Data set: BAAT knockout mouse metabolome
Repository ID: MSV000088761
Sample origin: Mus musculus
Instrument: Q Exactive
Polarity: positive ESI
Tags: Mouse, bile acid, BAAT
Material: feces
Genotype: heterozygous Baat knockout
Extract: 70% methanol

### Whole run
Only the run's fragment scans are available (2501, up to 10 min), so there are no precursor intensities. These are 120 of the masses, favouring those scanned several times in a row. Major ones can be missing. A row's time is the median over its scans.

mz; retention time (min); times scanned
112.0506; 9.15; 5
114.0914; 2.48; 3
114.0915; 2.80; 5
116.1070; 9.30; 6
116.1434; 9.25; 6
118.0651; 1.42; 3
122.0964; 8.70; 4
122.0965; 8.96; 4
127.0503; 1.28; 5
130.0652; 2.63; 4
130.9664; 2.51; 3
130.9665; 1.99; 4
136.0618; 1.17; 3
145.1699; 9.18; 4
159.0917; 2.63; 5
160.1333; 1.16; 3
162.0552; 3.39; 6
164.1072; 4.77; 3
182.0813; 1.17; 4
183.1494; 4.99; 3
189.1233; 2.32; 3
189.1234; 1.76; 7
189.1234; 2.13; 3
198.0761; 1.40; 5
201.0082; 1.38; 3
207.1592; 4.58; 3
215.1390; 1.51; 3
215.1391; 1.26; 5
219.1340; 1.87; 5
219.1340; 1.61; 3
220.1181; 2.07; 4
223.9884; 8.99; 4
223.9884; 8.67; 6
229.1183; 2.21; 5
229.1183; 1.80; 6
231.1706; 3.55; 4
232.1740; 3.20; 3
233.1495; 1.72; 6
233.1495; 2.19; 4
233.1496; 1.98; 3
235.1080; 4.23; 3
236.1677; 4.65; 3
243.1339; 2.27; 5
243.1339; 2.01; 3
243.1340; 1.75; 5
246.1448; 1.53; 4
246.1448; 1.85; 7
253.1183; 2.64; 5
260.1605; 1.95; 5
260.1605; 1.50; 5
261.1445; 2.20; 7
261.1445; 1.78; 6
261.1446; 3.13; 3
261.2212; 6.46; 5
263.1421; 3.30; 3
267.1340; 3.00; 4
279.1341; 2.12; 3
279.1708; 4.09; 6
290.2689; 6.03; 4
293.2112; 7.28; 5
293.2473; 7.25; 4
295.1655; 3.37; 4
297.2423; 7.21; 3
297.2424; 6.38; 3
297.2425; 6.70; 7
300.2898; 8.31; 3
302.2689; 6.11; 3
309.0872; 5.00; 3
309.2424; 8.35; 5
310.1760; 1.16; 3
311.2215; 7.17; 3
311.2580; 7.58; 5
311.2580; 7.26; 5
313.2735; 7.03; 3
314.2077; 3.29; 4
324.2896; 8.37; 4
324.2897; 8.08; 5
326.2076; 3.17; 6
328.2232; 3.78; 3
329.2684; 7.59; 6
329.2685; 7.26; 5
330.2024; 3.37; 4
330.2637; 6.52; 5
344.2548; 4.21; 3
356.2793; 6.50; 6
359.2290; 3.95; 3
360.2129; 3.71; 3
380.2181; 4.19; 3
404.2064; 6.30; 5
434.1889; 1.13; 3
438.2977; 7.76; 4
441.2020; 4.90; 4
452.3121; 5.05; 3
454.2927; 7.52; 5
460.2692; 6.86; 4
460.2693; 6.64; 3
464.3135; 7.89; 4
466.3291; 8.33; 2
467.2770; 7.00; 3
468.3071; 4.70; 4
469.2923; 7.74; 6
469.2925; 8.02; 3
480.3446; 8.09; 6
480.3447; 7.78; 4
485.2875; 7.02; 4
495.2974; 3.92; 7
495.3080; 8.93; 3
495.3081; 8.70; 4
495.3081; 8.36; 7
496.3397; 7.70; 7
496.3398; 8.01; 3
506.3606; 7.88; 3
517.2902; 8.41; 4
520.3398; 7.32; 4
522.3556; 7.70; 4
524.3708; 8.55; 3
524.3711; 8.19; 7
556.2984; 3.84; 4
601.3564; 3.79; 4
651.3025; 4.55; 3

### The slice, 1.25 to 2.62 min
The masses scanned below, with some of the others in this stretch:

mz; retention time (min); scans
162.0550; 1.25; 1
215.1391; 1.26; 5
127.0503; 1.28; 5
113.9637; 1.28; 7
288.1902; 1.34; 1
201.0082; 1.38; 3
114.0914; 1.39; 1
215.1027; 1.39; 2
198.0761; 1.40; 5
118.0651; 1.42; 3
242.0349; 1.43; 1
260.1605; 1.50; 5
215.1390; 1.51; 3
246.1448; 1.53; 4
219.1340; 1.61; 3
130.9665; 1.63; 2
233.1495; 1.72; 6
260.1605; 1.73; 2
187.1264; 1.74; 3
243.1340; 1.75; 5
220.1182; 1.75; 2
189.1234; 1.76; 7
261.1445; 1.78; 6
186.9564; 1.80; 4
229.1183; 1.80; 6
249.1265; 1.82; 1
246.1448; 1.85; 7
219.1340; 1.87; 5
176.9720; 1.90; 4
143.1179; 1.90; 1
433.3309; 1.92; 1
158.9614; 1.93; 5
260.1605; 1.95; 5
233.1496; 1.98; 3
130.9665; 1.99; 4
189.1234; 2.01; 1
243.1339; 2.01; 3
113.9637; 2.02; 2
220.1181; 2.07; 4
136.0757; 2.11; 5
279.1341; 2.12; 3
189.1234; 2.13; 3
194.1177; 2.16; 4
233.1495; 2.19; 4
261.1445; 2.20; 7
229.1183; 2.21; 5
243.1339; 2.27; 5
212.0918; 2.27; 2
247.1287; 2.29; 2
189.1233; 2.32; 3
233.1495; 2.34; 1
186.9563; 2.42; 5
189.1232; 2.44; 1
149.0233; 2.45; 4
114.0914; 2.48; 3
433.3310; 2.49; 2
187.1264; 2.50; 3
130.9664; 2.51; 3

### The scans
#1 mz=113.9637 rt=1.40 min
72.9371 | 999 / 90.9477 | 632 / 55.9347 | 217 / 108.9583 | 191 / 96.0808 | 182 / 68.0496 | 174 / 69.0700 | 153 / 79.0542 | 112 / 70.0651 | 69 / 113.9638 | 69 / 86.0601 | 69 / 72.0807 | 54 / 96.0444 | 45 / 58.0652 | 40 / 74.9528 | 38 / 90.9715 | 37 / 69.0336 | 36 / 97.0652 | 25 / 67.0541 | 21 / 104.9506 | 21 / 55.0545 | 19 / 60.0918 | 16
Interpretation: Reads as iron adduct ion (FeC2H4NO+). Confidence 0.97.

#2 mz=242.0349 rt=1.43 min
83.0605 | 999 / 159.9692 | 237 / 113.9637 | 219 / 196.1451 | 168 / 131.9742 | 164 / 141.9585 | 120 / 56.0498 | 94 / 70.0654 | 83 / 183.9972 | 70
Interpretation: Likely inorganic or metal-containing ion. A better scan would help confirm this. Confidence 0.78.

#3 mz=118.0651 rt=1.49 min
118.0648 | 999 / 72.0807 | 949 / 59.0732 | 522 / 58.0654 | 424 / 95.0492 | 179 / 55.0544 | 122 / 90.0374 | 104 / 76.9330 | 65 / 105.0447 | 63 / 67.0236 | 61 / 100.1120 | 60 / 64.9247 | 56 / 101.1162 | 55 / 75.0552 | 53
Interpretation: Ion formula C8H8N+; adduct and structure open.

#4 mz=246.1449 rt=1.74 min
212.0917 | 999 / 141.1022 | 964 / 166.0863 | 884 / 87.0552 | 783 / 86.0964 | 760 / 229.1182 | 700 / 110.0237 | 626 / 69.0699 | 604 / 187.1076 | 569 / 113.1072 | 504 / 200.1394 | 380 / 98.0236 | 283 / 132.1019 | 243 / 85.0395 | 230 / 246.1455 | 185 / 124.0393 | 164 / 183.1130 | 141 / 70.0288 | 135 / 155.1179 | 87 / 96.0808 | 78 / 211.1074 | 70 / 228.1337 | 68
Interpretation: C10H20N3O4+; most likely C10H19N3O4 as [M+H]+. No structure assigned. Confidence 1.00.
Peak formulas, by exact mass:
246.1455 C10H20N3O4+ (precursor)
229.1182 C10H17N2O4+ (NH3 lost)
228.1337 C10H18N3O3+ (H2O lost)
211.1074 C10H15N2O3+ (H2O + NH3 lost)
200.1394 C9H18N3O2+ (CH2O2 lost)
187.1076 C8H15N2O3+ (C2H5NO lost)
183.1130 C9H15N2O2+ (CH5NO2 lost)
166.0863 C9H12NO2+
155.1179 C8H15N2O+ (C2H5NO3 lost)
141.1022 C7H13N2O+ (C3H7NO3 lost)
132.1019 C6H14NO2+ (C4H6N2O2 lost)
124.0393 C6H6NO2+
113.1072 C6H13N2+ (C4H7NO4 lost)
110.0237 C5H4NO2+
98.0236 C4H4NO2+ (C6H16N2O2 lost)
96.0808 C6H10N+ (C4H10N2O4 lost)
87.0552 C3H7N2O+ (C7H13NO3 lost)
86.0964 C5H12N+ (C5H8N2O4 lost)
85.0395 C3H5N2O+ (C7H15NO3 lost)
70.0288 C3H4NO+ (C7H16N2O3 lost)
69.0699 C5H9+ (C5H11N3O4 lost)
Chance of each structure for C10H19N3O4 [M+H]+:
18% Asparaginyl-Isoleucine, CCC(C)C(NC(=O)C(N)CC(N)=O)C(=O)O
4% Asn-Leu, CC(C)CC(NC(=O)C(N)CC(N)=O)C(=O)O
78% something else

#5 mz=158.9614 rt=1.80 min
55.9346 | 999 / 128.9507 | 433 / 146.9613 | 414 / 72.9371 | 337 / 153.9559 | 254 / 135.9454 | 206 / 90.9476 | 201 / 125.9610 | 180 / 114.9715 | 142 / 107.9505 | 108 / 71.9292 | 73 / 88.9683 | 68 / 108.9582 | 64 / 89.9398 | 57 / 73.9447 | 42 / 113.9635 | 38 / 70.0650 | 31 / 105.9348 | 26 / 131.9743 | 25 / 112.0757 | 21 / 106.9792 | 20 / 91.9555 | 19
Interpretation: Likely salt cluster ion. Confidence 0.80.

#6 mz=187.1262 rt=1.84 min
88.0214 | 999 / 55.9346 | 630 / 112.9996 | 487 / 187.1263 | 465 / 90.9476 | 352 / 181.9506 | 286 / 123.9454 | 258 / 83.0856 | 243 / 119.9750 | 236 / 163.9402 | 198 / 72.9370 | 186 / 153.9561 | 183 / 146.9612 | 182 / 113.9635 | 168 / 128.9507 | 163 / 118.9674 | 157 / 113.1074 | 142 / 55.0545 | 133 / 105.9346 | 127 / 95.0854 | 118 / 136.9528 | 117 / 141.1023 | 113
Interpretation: Tentative composition C9H19N2S+. This spectrum alone may not be enough to confirm it. Some main peaks are unassigned, so the spectrum may be mixed.

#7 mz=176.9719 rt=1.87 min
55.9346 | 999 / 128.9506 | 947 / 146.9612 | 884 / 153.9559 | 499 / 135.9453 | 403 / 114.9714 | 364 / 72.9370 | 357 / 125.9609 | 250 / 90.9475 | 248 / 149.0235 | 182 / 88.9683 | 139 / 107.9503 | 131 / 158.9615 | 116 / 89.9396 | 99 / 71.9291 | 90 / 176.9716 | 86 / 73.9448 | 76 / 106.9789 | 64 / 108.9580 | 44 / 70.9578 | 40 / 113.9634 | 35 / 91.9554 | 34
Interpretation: Likely inorganic or metal-containing ion. Confidence 0.80.

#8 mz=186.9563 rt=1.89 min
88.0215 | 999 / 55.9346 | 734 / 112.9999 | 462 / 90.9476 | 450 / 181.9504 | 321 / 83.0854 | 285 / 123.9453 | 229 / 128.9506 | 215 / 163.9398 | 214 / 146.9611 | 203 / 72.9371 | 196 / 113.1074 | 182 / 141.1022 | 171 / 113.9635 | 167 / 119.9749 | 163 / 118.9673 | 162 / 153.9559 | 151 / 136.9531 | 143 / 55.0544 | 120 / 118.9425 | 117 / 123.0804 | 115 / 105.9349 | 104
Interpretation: Likely inorganic or metal-containing ion. Confidence 0.80.

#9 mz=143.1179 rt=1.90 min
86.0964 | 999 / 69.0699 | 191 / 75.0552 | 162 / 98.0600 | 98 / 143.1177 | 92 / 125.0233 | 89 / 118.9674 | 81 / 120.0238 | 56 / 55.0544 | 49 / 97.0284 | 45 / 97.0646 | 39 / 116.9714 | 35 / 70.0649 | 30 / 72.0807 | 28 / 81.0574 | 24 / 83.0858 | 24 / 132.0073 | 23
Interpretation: C7H15N2O+; most likely C7H14N2O as [M+H]+. No structure assigned. Confidence 0.82. Likely class: Carboxylic acids and derivatives.
Peak formulas, by exact mass:
143.1177 C7H15N2O+ (precursor)
98.0600 C5H8NO+ (C2H7N lost)
86.0964 C5H12N+ (C2H3NO lost)
75.0552 C2H7N2O+ (C5H8 lost)
69.0699 C5H9+ (C2H6N2O lost)
55.0544 C4H7+ (C3H8N2O lost)

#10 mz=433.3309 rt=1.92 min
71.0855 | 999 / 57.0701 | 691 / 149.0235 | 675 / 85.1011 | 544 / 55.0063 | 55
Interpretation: C27H45O4+; most likely C27H44O4 as [M+H]+. No structure assigned. Confidence 0.92.
Peak formulas, by exact mass:
149.0235 C8H5O3+
85.1011 C6H13+
71.0855 C5H11+
57.0701 C4H9+
Chance of each structure for C27H44O4 [M+H]+:
14% CC(C)CCCCCCCOC(=O)c1ccccc1C(=O)OCCCCCCC(C)C
9% 2-O-decyl 1-O-nonyl benzene-1,2-dicarboxylate, CCCCCCCCCCOC(=O)c1ccccc1C(=O)OCCCCCCCCC
77% something else

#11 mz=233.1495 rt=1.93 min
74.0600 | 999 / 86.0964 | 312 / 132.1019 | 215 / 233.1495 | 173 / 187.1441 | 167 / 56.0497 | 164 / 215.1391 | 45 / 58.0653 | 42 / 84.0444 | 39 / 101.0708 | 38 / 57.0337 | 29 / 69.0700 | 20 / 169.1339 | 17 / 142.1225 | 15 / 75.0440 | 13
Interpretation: C10H21N2O4+; most likely C10H20N2O4 as [M+H]+. No structure assigned. Confidence 0.99. Likely class: Carboxylic acids and derivatives.
Peak formulas, by exact mass:
233.1495 C10H21N2O4+ (precursor)
215.1391 C10H19N2O3+ (H2O lost)
187.1441 C9H19N2O2+ (CH2O2 lost)
132.1019 C6H14NO2+ (C4H7NO2 lost)
86.0964 C5H12N+ (C5H9NO4 lost)
74.0600 C3H8NO+ (C7H13NO3 lost)
58.0653 C3H8N+ (C7H13NO4 lost)
56.0497 C3H6N+ (C7H15NO4 lost)

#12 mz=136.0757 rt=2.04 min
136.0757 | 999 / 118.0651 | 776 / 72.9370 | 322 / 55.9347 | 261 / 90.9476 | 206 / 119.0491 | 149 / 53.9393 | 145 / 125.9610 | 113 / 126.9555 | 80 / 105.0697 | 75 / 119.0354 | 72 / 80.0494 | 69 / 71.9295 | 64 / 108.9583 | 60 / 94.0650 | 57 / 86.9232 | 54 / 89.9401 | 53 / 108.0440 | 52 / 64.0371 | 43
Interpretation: Ion formula C8H10NO+; adduct and structure open.

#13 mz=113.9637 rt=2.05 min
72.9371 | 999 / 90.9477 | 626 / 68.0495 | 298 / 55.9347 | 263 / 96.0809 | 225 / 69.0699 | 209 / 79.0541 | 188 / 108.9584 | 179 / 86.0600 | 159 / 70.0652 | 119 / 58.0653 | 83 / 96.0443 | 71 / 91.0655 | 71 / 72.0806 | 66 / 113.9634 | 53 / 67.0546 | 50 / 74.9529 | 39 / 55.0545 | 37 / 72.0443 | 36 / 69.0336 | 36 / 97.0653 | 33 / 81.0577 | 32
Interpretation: Reads as iron adduct ion (FeC2H4NO+). Confidence 0.97.

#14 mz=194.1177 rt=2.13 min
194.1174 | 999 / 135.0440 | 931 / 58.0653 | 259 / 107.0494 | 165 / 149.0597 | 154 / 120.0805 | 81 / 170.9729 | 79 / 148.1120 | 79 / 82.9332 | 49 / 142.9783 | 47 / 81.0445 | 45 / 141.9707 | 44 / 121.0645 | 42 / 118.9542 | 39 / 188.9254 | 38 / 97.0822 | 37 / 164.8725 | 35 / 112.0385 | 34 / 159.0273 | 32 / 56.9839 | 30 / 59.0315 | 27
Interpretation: Tentatively (4-carboxyphenyl)methyl-trimethylazanium, C[N+](C)(C)Cc1ccc(C(=O)O)cc1 (C11H16NO2, [M]+). Confidence 0.53.
Peak formulas, by exact mass:
194.1174 C11H16NO2+ (precursor)
149.0597 C9H9O2+ (C2H7N lost)
148.1120 C10H14N+ (CH2O2 lost)
135.0440 C8H7O2+ (C3H9N lost)
121.0645 C8H9O+ (C3H7NO lost)
120.0805 C8H10N+ (C3H6O2 lost)
107.0494 C7H7O+ (C4H9NO lost)
58.0653 C3H8N+ (C8H8O2 lost)
Chance of each structure for C11H16NO2 [M]+:
53% (4-carboxyphenyl)methyl-trimethylazanium, C[N+](C)(C)Cc1ccc(C(=O)O)cc1
6% (3-carboxyphenyl)methyl-trimethylazanium, C[N+](C)(C)Cc1cccc(C(=O)O)c1
41% something else

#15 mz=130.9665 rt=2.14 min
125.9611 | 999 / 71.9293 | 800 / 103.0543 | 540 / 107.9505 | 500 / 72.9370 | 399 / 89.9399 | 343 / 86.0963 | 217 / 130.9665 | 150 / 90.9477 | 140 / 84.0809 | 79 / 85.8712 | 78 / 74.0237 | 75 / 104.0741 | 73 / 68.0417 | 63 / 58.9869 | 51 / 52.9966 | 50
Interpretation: Reads as iron adduct ion (FeC2H5NO2+). Confidence 0.97.

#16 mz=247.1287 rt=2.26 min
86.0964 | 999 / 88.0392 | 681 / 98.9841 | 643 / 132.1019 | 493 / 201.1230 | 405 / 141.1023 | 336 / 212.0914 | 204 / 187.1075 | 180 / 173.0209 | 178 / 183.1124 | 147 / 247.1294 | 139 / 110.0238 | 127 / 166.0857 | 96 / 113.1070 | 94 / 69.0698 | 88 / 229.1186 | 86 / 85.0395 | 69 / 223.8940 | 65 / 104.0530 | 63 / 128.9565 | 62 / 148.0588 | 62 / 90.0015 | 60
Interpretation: Tentatively aspartylleucine, CC(C)CC(NC(=O)C(N)CC(=O)O)C(=O)O or a related isomer (C10H18N2O5, [M+H]+). Confidence 0.60. Likely class: Carboxylic acids and derivatives.
Peak formulas, by exact mass:
247.1294 C10H19N2O5+ (precursor)
229.1186 C10H17N2O4+ (H2O lost)
212.0914 C10H14NO4+ (H2O + NH3 lost)
201.1230 C9H17N2O3+ (CH2O2 lost)
187.1075 C8H15N2O3+ (C2H4O2 lost)
183.1124 C9H15N2O2+ (CH2O2 + H2O lost)
166.0857 C9H12NO2+
141.1023 C7H13N2O+ (C3H6O4 lost)
132.1019 C6H14NO2+ (C4H5NO3 lost)
113.1070 C6H13N2+ (C4H6O5 lost)
110.0238 C5H4NO2+
88.0392 C3H6NO2+ (C7H13NO3 lost)
86.0964 C5H12N+ (C5H7NO5 lost)
85.0395 C3H5N2O+ (C7H14O4 lost)
69.0698 C5H9+ (C5H10N2O5 lost)

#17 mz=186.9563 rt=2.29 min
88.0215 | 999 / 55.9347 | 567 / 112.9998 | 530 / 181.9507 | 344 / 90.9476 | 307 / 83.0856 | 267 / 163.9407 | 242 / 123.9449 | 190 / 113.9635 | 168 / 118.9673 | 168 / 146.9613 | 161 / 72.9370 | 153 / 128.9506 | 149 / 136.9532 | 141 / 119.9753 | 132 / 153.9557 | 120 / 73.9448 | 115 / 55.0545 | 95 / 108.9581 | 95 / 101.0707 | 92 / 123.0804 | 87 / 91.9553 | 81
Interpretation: Likely inorganic or metal-containing ion. Confidence 0.80.

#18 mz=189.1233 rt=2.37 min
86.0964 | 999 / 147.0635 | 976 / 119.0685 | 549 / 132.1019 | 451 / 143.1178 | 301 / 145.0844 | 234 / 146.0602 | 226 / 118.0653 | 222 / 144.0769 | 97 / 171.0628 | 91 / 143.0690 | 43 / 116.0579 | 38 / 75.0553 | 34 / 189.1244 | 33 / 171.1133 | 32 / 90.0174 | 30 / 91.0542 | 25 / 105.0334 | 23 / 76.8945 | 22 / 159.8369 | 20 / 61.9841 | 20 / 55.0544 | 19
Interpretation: Tentatively Gly-Ile, CCC(C)C(NC(=O)CN)C(=O)O or a related isomer (C8H16N2O3, [M+H]+).

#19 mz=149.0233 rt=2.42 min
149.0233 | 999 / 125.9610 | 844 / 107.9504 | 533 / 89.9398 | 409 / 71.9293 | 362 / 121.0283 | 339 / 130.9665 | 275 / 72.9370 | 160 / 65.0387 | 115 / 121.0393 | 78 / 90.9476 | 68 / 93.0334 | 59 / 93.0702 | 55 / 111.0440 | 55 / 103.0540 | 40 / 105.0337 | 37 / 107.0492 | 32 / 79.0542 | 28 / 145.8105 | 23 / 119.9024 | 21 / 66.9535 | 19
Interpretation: Likely inorganic or metal-containing ion. Confidence 0.80.

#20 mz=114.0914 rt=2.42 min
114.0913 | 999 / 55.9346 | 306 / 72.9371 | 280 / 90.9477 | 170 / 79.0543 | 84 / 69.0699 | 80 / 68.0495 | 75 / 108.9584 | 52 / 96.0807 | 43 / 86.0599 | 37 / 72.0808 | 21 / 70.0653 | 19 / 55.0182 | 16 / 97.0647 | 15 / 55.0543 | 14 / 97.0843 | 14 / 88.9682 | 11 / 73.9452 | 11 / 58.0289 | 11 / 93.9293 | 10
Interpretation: C6H12NO+; most likely C6H11NO as [M+H]+. No structure assigned.

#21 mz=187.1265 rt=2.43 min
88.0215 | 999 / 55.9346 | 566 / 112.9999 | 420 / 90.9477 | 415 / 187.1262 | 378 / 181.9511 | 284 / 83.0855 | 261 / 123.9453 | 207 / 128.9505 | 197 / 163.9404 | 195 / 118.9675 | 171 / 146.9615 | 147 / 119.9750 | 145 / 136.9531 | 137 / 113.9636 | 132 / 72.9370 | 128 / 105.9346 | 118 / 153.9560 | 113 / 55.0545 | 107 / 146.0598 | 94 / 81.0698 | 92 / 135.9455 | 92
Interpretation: Tentative composition C9H19N2S+. This spectrum alone may not be enough to confirm it. Some main peaks are unassigned, so the spectrum may be mixed.

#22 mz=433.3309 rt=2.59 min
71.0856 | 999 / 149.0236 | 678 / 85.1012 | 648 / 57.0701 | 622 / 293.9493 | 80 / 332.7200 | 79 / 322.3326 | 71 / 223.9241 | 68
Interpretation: C27H45O4+; most likely C27H44O4 as [M+H]+. No structure assigned. Confidence 0.92.
Peak formulas, by exact mass:
149.0236 C8H5O3+
85.1012 C6H13+
71.0856 C5H11+
57.0701 C4H9+
Chance of each structure for C27H44O4 [M+H]+:
14% CC(C)CCCCCCCOC(=O)c1ccccc1C(=O)OCCCCCCC(C)C
9% 2-O-decyl 1-O-nonyl benzene-1,2-dicarboxylate, CCCCCCCCCCOC(=O)c1ccccc1C(=O)OCCCCCCCCC
77% something else

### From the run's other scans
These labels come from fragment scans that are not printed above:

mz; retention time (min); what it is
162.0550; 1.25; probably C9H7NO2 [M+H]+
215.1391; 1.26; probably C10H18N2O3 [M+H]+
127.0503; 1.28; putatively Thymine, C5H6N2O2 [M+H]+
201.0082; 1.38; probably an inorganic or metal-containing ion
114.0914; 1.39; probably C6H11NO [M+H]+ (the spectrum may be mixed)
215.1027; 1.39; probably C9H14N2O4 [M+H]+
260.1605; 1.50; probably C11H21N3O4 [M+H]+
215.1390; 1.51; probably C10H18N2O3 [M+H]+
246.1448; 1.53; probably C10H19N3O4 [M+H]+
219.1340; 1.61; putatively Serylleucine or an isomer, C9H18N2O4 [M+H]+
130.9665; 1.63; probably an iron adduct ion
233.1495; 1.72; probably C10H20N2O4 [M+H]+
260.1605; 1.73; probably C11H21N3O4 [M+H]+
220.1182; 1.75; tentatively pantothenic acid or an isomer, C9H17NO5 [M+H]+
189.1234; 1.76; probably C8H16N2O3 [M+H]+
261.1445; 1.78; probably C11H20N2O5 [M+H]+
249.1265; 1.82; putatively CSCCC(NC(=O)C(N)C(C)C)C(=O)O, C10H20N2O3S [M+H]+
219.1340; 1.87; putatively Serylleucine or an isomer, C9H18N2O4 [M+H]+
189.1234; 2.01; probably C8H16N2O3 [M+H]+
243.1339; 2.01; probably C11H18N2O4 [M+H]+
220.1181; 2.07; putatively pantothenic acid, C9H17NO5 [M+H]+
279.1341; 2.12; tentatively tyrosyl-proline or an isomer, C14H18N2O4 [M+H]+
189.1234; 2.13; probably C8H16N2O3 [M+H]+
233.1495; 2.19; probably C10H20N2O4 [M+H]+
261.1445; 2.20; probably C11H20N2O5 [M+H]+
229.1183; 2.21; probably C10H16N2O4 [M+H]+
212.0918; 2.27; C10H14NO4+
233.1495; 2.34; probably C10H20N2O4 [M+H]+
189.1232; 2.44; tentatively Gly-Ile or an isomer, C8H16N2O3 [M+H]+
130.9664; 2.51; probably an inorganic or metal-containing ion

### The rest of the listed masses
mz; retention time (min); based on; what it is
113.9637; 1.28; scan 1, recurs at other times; probably an iron adduct ion (perhaps background, or a peak's tail)
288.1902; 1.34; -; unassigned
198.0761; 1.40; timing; probably [M+H-NH3]+ of the molecule that gives 215.1027 (C9H14N2O4)
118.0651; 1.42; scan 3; probably C8H8N+
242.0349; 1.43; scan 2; probably an inorganic or metal-containing ion
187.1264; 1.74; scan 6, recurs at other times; tentatively C9H19N2S+ (the spectrum may be mixed) (perhaps background, or a peak's tail)
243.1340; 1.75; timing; probably [M+H-NH3]+ of the molecule that gives 260.1605 (C11H21N3O4)
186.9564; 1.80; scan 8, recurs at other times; probably an inorganic or metal-containing ion (perhaps background, or a peak's tail)
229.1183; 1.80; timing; probably [M+H-NH3]+ of the molecule that gives 246.1448 (C10H19N3O4)
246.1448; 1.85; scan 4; probably C10H19N3O4 [M+H]+
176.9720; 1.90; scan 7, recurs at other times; probably an inorganic or metal-containing ion (perhaps background, or a peak's tail)
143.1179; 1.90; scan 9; probably C7H14N2O [M+H]+
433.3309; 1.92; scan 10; probably C27H44O4 [M+H]+
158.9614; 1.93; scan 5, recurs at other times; probably a salt cluster ion (perhaps background, or a peak's tail)
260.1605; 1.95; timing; probably [M+NH4]+ of the molecule that gives 243.1339 (C11H18N2O4)
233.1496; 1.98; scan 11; probably C10H20N2O4 [M+H]+
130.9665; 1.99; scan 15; probably an iron adduct ion
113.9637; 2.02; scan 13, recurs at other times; probably an iron adduct ion (perhaps background, or a peak's tail)
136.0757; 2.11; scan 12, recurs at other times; probably C8H10NO+ (perhaps background, or a peak's tail)
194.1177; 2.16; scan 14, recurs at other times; tentatively (4-carboxyphenyl)methyl-trimethylazanium, C11H16NO2 [M]+, usually a lab contaminant (perhaps background, or a peak's tail)
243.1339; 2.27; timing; probably [M+H-H2O]+ of the molecule that gives 261.1445 (C11H20N2O5)
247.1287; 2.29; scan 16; tentatively aspartylleucine or an isomer, C10H18N2O5 [M+H]+
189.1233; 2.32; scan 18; tentatively Gly-Ile or an isomer, C8H16N2O3 [M+H]+
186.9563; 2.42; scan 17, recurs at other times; probably an inorganic or metal-containing ion (perhaps background, or a peak's tail)
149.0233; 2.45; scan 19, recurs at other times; probably an inorganic or metal-containing ion (perhaps background, or a peak's tail)
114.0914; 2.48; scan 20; probably C6H11NO [M+H]+
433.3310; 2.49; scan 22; probably C27H44O4 [M+H]+
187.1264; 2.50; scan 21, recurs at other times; tentatively C9H19N2S+ (the spectrum may be mixed) (perhaps background, or a peak's tail)

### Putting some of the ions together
- At 1.39 min, 2 masses probably come from one molecule, C9H14N2O4: 215.1027 [M+H]+ and 198.0761 [M+H-NH3]+.
- At 1.73 min, 2 masses probably come from one molecule, C11H21N3O4: 260.1605 [M+H]+ and 243.1340 [M+H-NH3]+.
- At 1.85 min, 2 masses probably come from one molecule, C10H19N3O4: 246.1448 [M+H]+ and 229.1183 [M+H-NH3]+.
- At 2.01 min, 2 masses probably come from one molecule, C11H18N2O4: 243.1339 [M+H]+ and 260.1605 [M+NH4]+.
- At 2.20 min, 2 masses probably come from one molecule, C11H20N2O5: 261.1445 [M+H]+ and 243.1339 [M+H-H2O]+.